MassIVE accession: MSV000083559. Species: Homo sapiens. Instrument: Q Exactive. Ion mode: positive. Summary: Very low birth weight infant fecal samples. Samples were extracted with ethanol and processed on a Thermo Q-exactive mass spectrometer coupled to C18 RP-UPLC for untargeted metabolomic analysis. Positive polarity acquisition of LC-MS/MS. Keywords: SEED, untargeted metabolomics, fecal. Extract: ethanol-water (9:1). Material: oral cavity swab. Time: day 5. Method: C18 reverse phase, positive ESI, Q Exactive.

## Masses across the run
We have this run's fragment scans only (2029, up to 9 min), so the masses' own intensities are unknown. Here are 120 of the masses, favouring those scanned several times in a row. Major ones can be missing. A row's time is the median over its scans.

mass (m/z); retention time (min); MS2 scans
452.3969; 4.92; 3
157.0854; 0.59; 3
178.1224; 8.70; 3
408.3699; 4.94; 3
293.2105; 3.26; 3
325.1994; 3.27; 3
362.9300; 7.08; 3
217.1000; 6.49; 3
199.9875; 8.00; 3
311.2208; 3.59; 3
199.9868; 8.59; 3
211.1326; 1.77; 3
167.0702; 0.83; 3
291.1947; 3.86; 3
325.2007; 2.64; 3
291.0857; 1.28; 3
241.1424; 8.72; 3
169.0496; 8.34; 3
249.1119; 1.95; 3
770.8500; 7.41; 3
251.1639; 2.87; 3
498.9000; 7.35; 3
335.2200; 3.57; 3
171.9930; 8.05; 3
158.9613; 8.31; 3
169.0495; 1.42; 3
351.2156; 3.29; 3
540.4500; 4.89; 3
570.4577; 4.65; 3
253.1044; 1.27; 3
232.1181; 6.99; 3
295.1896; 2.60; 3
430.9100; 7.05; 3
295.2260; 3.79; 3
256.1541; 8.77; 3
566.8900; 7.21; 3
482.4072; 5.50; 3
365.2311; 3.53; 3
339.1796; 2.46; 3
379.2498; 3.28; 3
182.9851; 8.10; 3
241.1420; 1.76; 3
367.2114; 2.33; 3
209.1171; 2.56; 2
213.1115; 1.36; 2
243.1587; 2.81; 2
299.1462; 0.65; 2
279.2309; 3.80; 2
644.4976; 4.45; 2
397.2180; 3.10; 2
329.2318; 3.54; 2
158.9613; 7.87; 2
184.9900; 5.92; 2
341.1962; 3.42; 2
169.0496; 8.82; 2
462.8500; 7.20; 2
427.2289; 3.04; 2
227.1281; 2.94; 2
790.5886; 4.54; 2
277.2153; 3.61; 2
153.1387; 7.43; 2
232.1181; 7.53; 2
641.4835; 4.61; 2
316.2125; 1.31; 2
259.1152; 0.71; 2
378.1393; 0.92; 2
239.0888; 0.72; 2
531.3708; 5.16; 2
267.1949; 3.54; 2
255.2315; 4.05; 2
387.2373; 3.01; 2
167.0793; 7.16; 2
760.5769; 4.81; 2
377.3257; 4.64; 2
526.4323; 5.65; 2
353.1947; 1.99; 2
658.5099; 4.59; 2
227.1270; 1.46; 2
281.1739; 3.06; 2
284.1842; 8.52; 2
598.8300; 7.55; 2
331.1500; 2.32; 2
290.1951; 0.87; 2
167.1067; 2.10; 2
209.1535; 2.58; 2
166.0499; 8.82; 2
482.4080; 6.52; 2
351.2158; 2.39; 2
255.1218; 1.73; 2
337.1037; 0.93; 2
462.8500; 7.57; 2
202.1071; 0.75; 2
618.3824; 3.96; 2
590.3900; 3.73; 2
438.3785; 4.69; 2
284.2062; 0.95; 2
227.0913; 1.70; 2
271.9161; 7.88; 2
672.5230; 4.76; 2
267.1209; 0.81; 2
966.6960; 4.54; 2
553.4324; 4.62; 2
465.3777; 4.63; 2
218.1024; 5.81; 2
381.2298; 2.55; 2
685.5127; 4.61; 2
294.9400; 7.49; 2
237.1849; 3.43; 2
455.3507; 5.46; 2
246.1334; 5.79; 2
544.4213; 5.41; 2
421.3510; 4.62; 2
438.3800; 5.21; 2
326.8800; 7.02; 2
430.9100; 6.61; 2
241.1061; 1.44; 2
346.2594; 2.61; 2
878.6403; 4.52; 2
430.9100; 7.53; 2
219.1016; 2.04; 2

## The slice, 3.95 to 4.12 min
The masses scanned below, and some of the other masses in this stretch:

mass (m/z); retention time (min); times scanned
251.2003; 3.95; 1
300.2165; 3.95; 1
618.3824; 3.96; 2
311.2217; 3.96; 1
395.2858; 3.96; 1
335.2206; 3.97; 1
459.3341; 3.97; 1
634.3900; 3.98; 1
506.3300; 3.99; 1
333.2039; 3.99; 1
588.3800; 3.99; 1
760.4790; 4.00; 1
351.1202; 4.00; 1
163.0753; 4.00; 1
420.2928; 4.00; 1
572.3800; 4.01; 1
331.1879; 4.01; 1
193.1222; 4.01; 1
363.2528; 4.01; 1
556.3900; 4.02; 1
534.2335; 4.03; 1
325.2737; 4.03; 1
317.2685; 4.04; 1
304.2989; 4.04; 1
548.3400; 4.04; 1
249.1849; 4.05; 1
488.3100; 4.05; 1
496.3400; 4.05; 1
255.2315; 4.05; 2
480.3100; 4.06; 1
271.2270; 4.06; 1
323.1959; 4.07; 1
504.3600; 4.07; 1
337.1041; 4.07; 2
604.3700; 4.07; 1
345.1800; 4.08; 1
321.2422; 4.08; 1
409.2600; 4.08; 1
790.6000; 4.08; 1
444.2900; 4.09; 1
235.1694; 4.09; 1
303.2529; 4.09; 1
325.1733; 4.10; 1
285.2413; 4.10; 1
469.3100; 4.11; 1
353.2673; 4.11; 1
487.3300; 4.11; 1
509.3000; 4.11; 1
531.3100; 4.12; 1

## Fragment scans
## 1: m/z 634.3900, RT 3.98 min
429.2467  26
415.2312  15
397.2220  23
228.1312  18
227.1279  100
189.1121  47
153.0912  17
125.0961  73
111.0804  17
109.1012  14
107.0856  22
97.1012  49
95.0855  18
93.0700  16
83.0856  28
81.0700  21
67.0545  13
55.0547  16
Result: Tentative composition C33H57NNaO9+. Another ion of the same compound would help confirm this.
Fragment ions:
55.0547 C4H7+
67.0545 C5H7+
81.0700 C6H9+
83.0856 C6H11+
93.0700 C7H9+
95.0855 C7H11+
97.1012 C7H13+
107.0856 C8H11+
109.1012 C8H13+
111.0804 C7H11O+
153.0912 C9H13O2+
189.1121 C9H17O4+
227.1279 C12H19O4+

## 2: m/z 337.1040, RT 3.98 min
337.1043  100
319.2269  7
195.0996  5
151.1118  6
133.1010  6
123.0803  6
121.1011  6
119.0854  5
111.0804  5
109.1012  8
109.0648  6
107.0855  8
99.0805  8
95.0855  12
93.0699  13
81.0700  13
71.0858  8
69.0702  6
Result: C18H18NaO5+; most likely C18H18O5 as [M+Na]+. No structure assigned.
Fragment ions:
69.0702 C5H9+
71.0858 C5H11+
81.0700 C6H9+
93.0699 C7H9+
95.0855 C7H11+
99.0805 C6H11O+
107.0855 C8H11+
109.0648 C7H9O+
109.1012 C8H13+
111.0804 C7H11O+
119.0854 C9H11+
133.1010 C10H13+
151.1118 C10H15O+
337.1043 precursor

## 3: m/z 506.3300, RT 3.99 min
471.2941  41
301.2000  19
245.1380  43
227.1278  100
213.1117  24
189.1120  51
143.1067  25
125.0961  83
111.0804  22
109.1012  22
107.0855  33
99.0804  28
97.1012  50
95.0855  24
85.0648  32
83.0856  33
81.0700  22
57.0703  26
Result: C25H48NO9+; most likely C25H44O9 as [M+NH4]+. No structure assigned.
Fragment ions:
57.0703 C4H9+
81.0700 C6H9+
83.0856 C6H11+
85.0648 C5H9O+
95.0855 C7H11+
97.1012 C7H13+
99.0804 C6H11O+
107.0855 C8H11+
109.1012 C8H13+
111.0804 C7H11O+
143.1067 C8H15O2+
189.1120 C9H17O4+
213.1117 C11H17O4+
227.1278 C12H19O4+
245.1380 C12H21O5+
301.2000 C16H29O5+
471.2941 C25H43O8+

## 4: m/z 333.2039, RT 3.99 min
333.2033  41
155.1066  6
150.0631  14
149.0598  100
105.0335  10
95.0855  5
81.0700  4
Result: Composition C18H30NaO4+; not identified further. Another ion of the same compound would help confirm this.
Fragment ions:
95.0855 C7H11+
105.0335 C7H5O+
149.0598 C9H9O2+
155.1066 C9H15O2+
333.2033 precursor

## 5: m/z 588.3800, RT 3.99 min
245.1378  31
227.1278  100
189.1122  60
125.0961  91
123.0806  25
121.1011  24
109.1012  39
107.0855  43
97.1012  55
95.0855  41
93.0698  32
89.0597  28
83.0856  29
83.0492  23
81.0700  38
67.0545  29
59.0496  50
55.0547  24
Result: Small ions: 109.1012 C8H13+, 107.0855 C8H11+, 97.1012 C7H13+, 95.0855 C7H11+, 93.0698 C7H9+, 89.0597 C4H9O2+, 83.0856 C6H11+, 81.0700 C6H9+, 67.0545 C5H7+, 59.0496 C3H7O+, 55.0547 C4H7+. Commonly read as 89.0597 (polyethylene glycol unit), though other structures fit.

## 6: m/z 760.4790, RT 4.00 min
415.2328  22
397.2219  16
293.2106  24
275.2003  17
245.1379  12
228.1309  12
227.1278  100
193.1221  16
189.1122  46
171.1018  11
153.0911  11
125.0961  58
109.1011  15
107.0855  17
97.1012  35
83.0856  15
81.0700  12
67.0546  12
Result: Tentative composition C39H70NO13+. A better scan would help confirm this.
Fragment ions:
67.0546 C5H7+
81.0700 C6H9+
83.0856 C6H11+
97.1012 C7H13+
107.0855 C8H11+
109.1011 C8H13+
153.0911 C9H13O2+
171.1018 C9H15O3+
189.1122 C9H17O4+
193.1221 C12H17O2+
227.1278 C12H19O4+
245.1379 C12H21O5+
275.2003 C18H27O2+
293.2106 C18H29O3+
397.2219 C21H33O7+
415.2328 C21H35O8+

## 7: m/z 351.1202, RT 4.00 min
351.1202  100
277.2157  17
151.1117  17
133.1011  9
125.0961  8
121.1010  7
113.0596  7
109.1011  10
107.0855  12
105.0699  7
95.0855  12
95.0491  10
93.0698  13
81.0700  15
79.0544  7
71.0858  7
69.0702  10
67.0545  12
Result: [M+Na]+ of C19H20O5; best candidate, uncertain: 2-(2-benzoyloxyethoxy)ethyl 4-methylbenzoate, Cc1ccc(C(=O)OCCOCCOC(=O)c2ccccc2)cc1. Another ion of the same compound would help confirm this.
Fragment ions:
67.0545 C5H7+
69.0702 C5H9+
71.0858 C5H11+
79.0544 C6H7+
81.0700 C6H9+
93.0698 C7H9+
95.0491 C6H7O+
95.0855 C7H11+
105.0699 C8H9+
107.0855 C8H11+
109.1011 C8H13+
113.0596 C6H9O2+
133.1011 C10H13+
151.1117 C10H15O+
351.1202 precursor

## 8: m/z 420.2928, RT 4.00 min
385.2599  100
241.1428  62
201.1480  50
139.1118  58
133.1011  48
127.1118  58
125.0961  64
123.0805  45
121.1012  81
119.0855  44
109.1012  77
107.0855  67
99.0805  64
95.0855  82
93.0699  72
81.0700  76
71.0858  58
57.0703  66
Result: Tentative composition C21H42NO7+. A better scan would help confirm this.
Fragment ions:
57.0703 C4H9+
71.0858 C5H11+
81.0700 C6H9+
93.0699 C7H9+
95.0855 C7H11+
99.0805 C6H11O+
107.0855 C8H11+
109.1012 C8H13+
119.0855 C9H11+
127.1118 C8H15O+
133.1011 C10H13+
139.1118 C9H15O+
201.1480 C11H21O3+
385.2599 C21H37O6+

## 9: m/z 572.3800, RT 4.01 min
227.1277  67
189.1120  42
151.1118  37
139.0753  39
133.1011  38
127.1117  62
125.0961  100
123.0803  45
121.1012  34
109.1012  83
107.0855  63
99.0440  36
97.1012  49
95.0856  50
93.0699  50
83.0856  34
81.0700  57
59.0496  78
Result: C30H54NO9+; most likely C30H50O9 as [M+NH4]+. No structure assigned. Another ion of the same compound would help confirm this.
Fragment ions:
59.0496 C3H7O+
81.0700 C6H9+
83.0856 C6H11+
93.0699 C7H9+
95.0856 C7H11+
97.1012 C7H13+
99.0440 C5H7O2+
107.0855 C8H11+
109.1012 C8H13+
127.1117 C8H15O+
133.1011 C10H13+
139.0753 C8H11O2+
151.1118 C10H15O+
189.1120 C9H17O4+
227.1277 C12H19O4+

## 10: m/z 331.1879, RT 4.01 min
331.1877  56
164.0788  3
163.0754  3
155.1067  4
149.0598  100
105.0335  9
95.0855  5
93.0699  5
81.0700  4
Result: [M+Na]+ of C18H28O4; best candidate, uncertain: 2-(2-heptoxyethoxy)ethyl benzoate, CCCCCCCOCCOCCOC(=O)c1ccccc1. A better scan would help confirm this.
Candidates for C18H28O4 [M+Na]+, with the chance of each:
0.61 2-(2-heptoxyethoxy)ethyl benzoate, CCCCCCCOCCOCCOC(=O)c1ccccc1
0.39 none of these
Fragment ions:
81.0700 C6H9+
93.0699 C7H9+
95.0855 C7H11+
105.0335 C7H5O+
149.0598 C9H9O2+
155.1067 C9H15O2+
331.1877 precursor

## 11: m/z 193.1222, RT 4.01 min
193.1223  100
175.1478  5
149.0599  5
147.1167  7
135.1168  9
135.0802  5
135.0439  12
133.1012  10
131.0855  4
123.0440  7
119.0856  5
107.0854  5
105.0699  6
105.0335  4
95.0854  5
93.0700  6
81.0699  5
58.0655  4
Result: [M+H-H2O]+ of C12H18O3; a weak lead is Jasmonic acid, CCC=CCC1C(=O)CCC1CC(=O)O or something close to it.
Fragment ions:
81.0699 C6H9+
93.0700 C7H9+
95.0854 C7H11+
105.0335 C7H5O+
105.0699 C8H9+
107.0854 C8H11+
119.0856 C9H11+
123.0440 C7H7O2+
131.0855 C10H11+
133.1012 C10H13+
135.0439 C8H7O2+
135.1168 C10H15+
147.1167 C11H15+
149.0599 C9H9O2+
193.1223 precursor

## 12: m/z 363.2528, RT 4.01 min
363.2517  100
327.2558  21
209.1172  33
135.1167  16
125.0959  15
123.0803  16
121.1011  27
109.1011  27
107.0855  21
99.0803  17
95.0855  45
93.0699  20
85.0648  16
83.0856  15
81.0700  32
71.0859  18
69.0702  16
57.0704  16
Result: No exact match. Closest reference: FA 18:3;O2 ([M+H-H2O]+ 293.2111), shifted by +70.0419 (+C4H6O). 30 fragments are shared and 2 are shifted. Ion formula C22H35O4+. The scaffold is a hypothesis.
Fragment ions:
69.0702 C5H9+
81.0700 C6H9+
83.0856 C6H11+
85.0648 C5H9O+
93.0699 C7H9+
95.0855 C7H11+
107.0855 C8H11+
109.1011 C8H13+
135.1167 C10H15+
363.2517 precursor

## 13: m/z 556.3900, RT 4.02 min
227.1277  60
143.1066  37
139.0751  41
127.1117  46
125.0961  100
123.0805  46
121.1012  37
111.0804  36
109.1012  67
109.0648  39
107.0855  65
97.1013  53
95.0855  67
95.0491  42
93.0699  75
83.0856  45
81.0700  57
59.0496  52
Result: Small ions: 109.1012 C8H13+, 107.0855 C8H11+, 97.1013 C7H13+, 95.0855 C7H11+, 93.0699 C7H9+, 83.0856 C6H11+, 81.0700 C6H9+, 59.0496 C3H7O+.

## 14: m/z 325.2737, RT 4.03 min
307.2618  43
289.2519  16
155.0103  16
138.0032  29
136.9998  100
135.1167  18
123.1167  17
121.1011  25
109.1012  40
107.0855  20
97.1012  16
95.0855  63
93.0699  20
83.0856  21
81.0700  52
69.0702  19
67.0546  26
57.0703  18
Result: Composition C20H37O3+; not identified further.
Fragment ions:
57.0703 C4H9+
67.0546 C5H7+
69.0702 C5H9+
81.0700 C6H9+
83.0856 C6H11+
93.0699 C7H9+
95.0855 C7H11+
97.1012 C7H13+
107.0855 C8H11+
109.1012 C8H13+
123.1167 C9H15+
135.1167 C10H15+
289.2519 C20H33O+
307.2618 C20H35O2+

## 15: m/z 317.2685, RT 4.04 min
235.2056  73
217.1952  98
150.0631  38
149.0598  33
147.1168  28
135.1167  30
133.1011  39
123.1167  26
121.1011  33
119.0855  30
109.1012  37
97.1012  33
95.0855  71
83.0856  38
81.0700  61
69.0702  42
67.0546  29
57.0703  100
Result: C18H37O4+; most likely C18H36O4 as [M+H]+. No structure assigned. Likely class: Fatty Acyls.
Fragment ions:
57.0703 C4H9+
67.0546 C5H7+
69.0702 C5H9+
81.0700 C6H9+
83.0856 C6H11+
95.0855 C7H11+
97.1012 C7H13+
109.1012 C8H13+
119.0855 C9H11+
123.1167 C9H15+
133.1011 C10H13+
135.1167 C10H15+
147.1168 C11H15+
217.1952 C16H25+
235.2056 C16H27O+

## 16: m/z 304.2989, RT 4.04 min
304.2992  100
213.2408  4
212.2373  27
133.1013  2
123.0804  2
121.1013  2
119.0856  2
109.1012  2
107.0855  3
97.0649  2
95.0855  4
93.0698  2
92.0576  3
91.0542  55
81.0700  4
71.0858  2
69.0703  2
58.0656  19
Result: [M]+ of C21H38N; a weak lead is Benzododecinium, CCCCCCCCCCCC[N+](C)(C)Cc1ccccc1 or something close to it.
Fragment ions:
58.0656 C3H8N+
81.0700 C6H9+
91.0542 C7H7+
95.0855 C7H11+
107.0855 C8H11+
212.2373 C14H30N+
304.2992 precursor

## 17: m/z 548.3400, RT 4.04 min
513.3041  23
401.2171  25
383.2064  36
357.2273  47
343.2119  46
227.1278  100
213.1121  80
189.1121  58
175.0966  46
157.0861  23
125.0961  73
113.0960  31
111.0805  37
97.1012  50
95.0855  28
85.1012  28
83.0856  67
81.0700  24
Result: [M+NH4]+ of C27H46O10; a weak lead is CCCCCCCC(=O)OCC(COC(=O)CCC(=O)OC(C)CC(=O)O)OC(=O)CCCCCCC or something close to it.
Fragment ions:
81.0700 C6H9+
83.0856 C6H11+
85.1012 C6H13+
95.0855 C7H11+
97.1012 C7H13+
111.0805 C7H11O+
113.0960 C7H13O+
157.0861 C8H13O3+
175.0966 C8H15O4+
189.1121 C9H17O4+
213.1121 C11H17O4+
227.1278 C12H19O4+
343.2119 C18H31O6+
357.2273 C19H33O6+
401.2171 C20H33O8+
513.3041 C27H45O9+

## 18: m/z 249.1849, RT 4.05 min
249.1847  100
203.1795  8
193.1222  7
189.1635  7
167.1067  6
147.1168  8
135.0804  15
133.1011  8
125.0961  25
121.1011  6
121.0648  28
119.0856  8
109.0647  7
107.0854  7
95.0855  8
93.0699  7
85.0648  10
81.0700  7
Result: Composition C16H25O2+; not identified further.
Fragment ions:
81.0700 C6H9+
85.0648 C5H9O+
93.0699 C7H9+
95.0855 C7H11+
107.0854 C8H11+
109.0647 C7H9O+
119.0856 C9H11+
121.0648 C8H9O+
133.1011 C10H13+
147.1168 C11H15+
167.1067 C10H15O2+
189.1635 C14H21+
193.1222 C12H17O2+
203.1795 C15H23+
249.1847 precursor

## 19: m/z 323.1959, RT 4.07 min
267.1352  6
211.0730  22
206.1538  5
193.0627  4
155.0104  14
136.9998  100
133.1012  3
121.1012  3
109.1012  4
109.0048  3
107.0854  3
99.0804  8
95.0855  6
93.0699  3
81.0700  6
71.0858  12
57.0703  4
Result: [M+H]+ of C15H31O5P; best candidate, uncertain: butyl 3-dibutoxyphosphorylpropanoate, CCCCOC(=O)CCP(=O)(OCCCC)OCCCC. Likely class: Organic phosphonic acids and derivatives.
Candidates for C15H31O5P [M+H]+, with the chance of each:
0.69 butyl 3-dibutoxyphosphorylpropanoate, CCCCOC(=O)CCP(=O)(OCCCC)OCCCC
0.31 none of these
Fragment ions:
71.0858 C5H11+
81.0700 C6H9+
95.0855 C7H11+
99.0804 C6H11O+
136.9998 C3H6O4P+
155.0104 C3H8O5P+
211.0730 C7H16O5P+
267.1352 C11H24O5P+

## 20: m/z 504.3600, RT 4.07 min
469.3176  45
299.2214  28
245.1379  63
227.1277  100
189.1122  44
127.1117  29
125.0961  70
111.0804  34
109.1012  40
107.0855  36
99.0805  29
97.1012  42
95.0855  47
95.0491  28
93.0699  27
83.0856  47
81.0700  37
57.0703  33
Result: Small ions: 109.1012 C8H13+, 107.0855 C8H11+, 97.1012 C7H13+, 95.0855 C7H11+, 93.0699 C7H9+, 83.0856 C6H11+, 81.0700 C6H9+, 57.0703 C4H9+.

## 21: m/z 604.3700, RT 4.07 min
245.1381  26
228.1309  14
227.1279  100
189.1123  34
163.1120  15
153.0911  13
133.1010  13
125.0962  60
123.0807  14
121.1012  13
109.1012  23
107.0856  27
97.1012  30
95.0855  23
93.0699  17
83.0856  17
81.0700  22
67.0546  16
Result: Tentative composition C30H54NO11+.
Fragment ions:
67.0546 C5H7+
81.0700 C6H9+
83.0856 C6H11+
93.0699 C7H9+
95.0855 C7H11+
97.1012 C7H13+
107.0856 C8H11+
109.1012 C8H13+
133.1010 C10H13+
153.0911 C9H13O2+
163.1120 C11H15O+
189.1123 C9H17O4+
227.1279 C12H19O4+
245.1381 C12H21O5+

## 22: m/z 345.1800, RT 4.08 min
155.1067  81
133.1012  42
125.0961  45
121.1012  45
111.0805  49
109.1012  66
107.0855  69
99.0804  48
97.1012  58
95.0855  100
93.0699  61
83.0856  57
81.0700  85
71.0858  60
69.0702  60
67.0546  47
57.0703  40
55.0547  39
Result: Appears at about the same time as scan 19, and the two masses fit one molecule, C15H31O5P, as [M+H]+ there and [M+Na]+ here. Going by this scan only: Small ions: 133.1012 C10H13+, 109.1012 C8H13+, 107.0855 C8H11+, 97.1012 C7H13+, 95.0855 C7H11+, 93.0699 C7H9+, 83.0856 C6H11+, 81.0700 C6H9+, 71.0858 C5H11+, 69.0702 C5H9+, 67.0546 C5H7+, 57.0703 C4H9+, 55.0547 C4H7+.

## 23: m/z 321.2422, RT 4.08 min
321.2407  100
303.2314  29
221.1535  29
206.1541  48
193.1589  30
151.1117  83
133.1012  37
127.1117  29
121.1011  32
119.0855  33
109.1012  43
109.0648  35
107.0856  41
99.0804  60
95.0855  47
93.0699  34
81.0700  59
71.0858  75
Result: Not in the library, but it fragments like FA 18:3;O offset by +26.0157 = +C2H2. 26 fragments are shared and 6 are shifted. So [M+H]+ of C20H32O3. Treat the relationship as a lead only.
Fragment ions:
71.0858 C5H11+
81.0700 C6H9+
93.0699 C7H9+
95.0855 C7H11+
99.0804 C6H11O+
107.0856 C8H11+
109.0648 C7H9O+
109.1012 C8H13+
119.0855 C9H11+
133.1012 C10H13+
151.1117 C10H15O+
303.2314 C20H31O2+
321.2407 precursor

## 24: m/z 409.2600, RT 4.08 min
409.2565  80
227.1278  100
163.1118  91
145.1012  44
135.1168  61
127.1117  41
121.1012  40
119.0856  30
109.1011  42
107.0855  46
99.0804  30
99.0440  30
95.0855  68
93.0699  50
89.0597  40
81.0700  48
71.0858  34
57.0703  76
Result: Candidate ion formulas, none certain: C23H37O6+ 0.28. Small ions: 145.1012 C11H13+, 135.1168 C10H15+, 119.0856 C9H11+, 109.1011 C8H13+, 107.0855 C8H11+, 95.0855 C7H11+, 93.0699 C7H9+, 89.0597 C4H9O2+, 81.0700 C6H9+, 71.0858 C5H11+, 57.0703 C4H9+. Commonly read as 89.0597 (polyethylene glycol unit), though other structures fit.

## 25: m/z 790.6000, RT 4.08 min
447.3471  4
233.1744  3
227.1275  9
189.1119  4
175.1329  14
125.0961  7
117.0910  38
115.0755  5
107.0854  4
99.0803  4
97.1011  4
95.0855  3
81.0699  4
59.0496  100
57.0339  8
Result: Small ions: 59.0496 C3H7O+, 57.0339 C3H5O+.

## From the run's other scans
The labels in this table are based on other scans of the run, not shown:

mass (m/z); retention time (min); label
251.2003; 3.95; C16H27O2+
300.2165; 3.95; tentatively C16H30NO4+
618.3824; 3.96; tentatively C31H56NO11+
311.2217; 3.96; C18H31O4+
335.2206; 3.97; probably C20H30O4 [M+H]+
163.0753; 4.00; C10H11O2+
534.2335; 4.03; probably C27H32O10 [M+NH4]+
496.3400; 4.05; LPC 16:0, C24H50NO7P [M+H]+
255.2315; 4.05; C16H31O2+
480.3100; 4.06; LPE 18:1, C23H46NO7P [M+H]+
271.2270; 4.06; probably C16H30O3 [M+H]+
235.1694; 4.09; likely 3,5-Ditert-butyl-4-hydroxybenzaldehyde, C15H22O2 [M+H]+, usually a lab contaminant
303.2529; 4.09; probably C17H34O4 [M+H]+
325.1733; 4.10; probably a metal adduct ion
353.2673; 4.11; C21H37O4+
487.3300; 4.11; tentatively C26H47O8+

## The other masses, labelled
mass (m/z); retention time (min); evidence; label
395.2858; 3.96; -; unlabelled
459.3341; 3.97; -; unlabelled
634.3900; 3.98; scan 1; tentatively C33H57NNaO9+
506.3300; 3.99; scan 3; probably C25H44O9 [M+NH4]+
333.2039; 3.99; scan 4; probably C18H30NaO4+
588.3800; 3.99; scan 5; unlabelled
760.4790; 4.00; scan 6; tentatively C39H70NO13+
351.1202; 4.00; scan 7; tentatively 2-(2-benzoyloxyethoxy)ethyl 4-methylbenzoate, C19H20O5 [M+Na]+, usually a lab contaminant
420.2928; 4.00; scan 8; tentatively C21H42NO7+
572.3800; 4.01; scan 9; probably C30H50O9 [M+NH4]+
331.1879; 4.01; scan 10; tentatively 2-(2-heptoxyethoxy)ethyl benzoate, C18H28O4 [M+Na]+, usually a lab contaminant
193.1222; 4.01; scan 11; tentatively Jasmonic acid or an isomer, C12H18O3 [M+H-H2O]+
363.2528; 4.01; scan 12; C22H35O4+
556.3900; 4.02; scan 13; unlabelled
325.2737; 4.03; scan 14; C20H37O3+
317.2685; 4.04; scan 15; probably C18H36O4 [M+H]+
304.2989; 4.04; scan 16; tentatively Benzododecinium or an isomer, C21H38N [M]+, usually a lab contaminant
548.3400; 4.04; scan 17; tentatively CCCCCCCC(=O)OCC(COC(=O)CCC(=O)OC(C)CC(=O)O)OC(=O)CCCCCCC or an isomer, C27H46O10 [M+NH4]+
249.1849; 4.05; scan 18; C16H25O2+
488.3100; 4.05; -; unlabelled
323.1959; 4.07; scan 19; tentatively butyl 3-dibutoxyphosphorylpropanoate, C15H31O5P [M+H]+, usually a lab contaminant
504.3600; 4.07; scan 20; unlabelled
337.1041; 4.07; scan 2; probably C18H18O5 [M+Na]+
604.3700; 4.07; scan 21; tentatively C30H54NO11+
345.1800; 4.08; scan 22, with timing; probably [M+Na]+ of the molecule that gives 323.1959 (tentatively butyl 3-dibutoxyphosphorylpropanoate), usually a lab contaminant
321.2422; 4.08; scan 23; probably C20H32O3 [M+H]+
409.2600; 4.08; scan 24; unlabelled
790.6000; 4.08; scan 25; unlabelled
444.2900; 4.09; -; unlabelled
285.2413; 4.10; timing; probably [M+H-H2O]+ of the molecule that gives 303.2529 (C17H34O4)
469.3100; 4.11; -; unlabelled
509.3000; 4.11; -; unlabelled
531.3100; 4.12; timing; probably [M+H]+ of the molecule that gives 548.3400 (C27H46O10)

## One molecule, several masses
- At 4.04 min, 2 masses probably come from one molecule, tentatively CCCCCCCC(=O)OCC(COC(=O)CCC(=O)OC(C)CC(=O)O)OC(=O)CCCCCCC or an isomer (C27H46O10): 548.3400 [M+NH4]+ and 531.3100 [M+H]+.
- At 4.07 min, 2 masses probably come from one molecule, tentatively butyl 3-dibutoxyphosphorylpropanoate (C15H31O5P), usually a lab contaminant: 323.1959 [M+H]+ and 345.1800 [M+Na]+.
- At 4.09 min, 2 masses probably come from one molecule, C17H34O4: 303.2529 [M+H]+ and 285.2413 [M+H-H2O]+.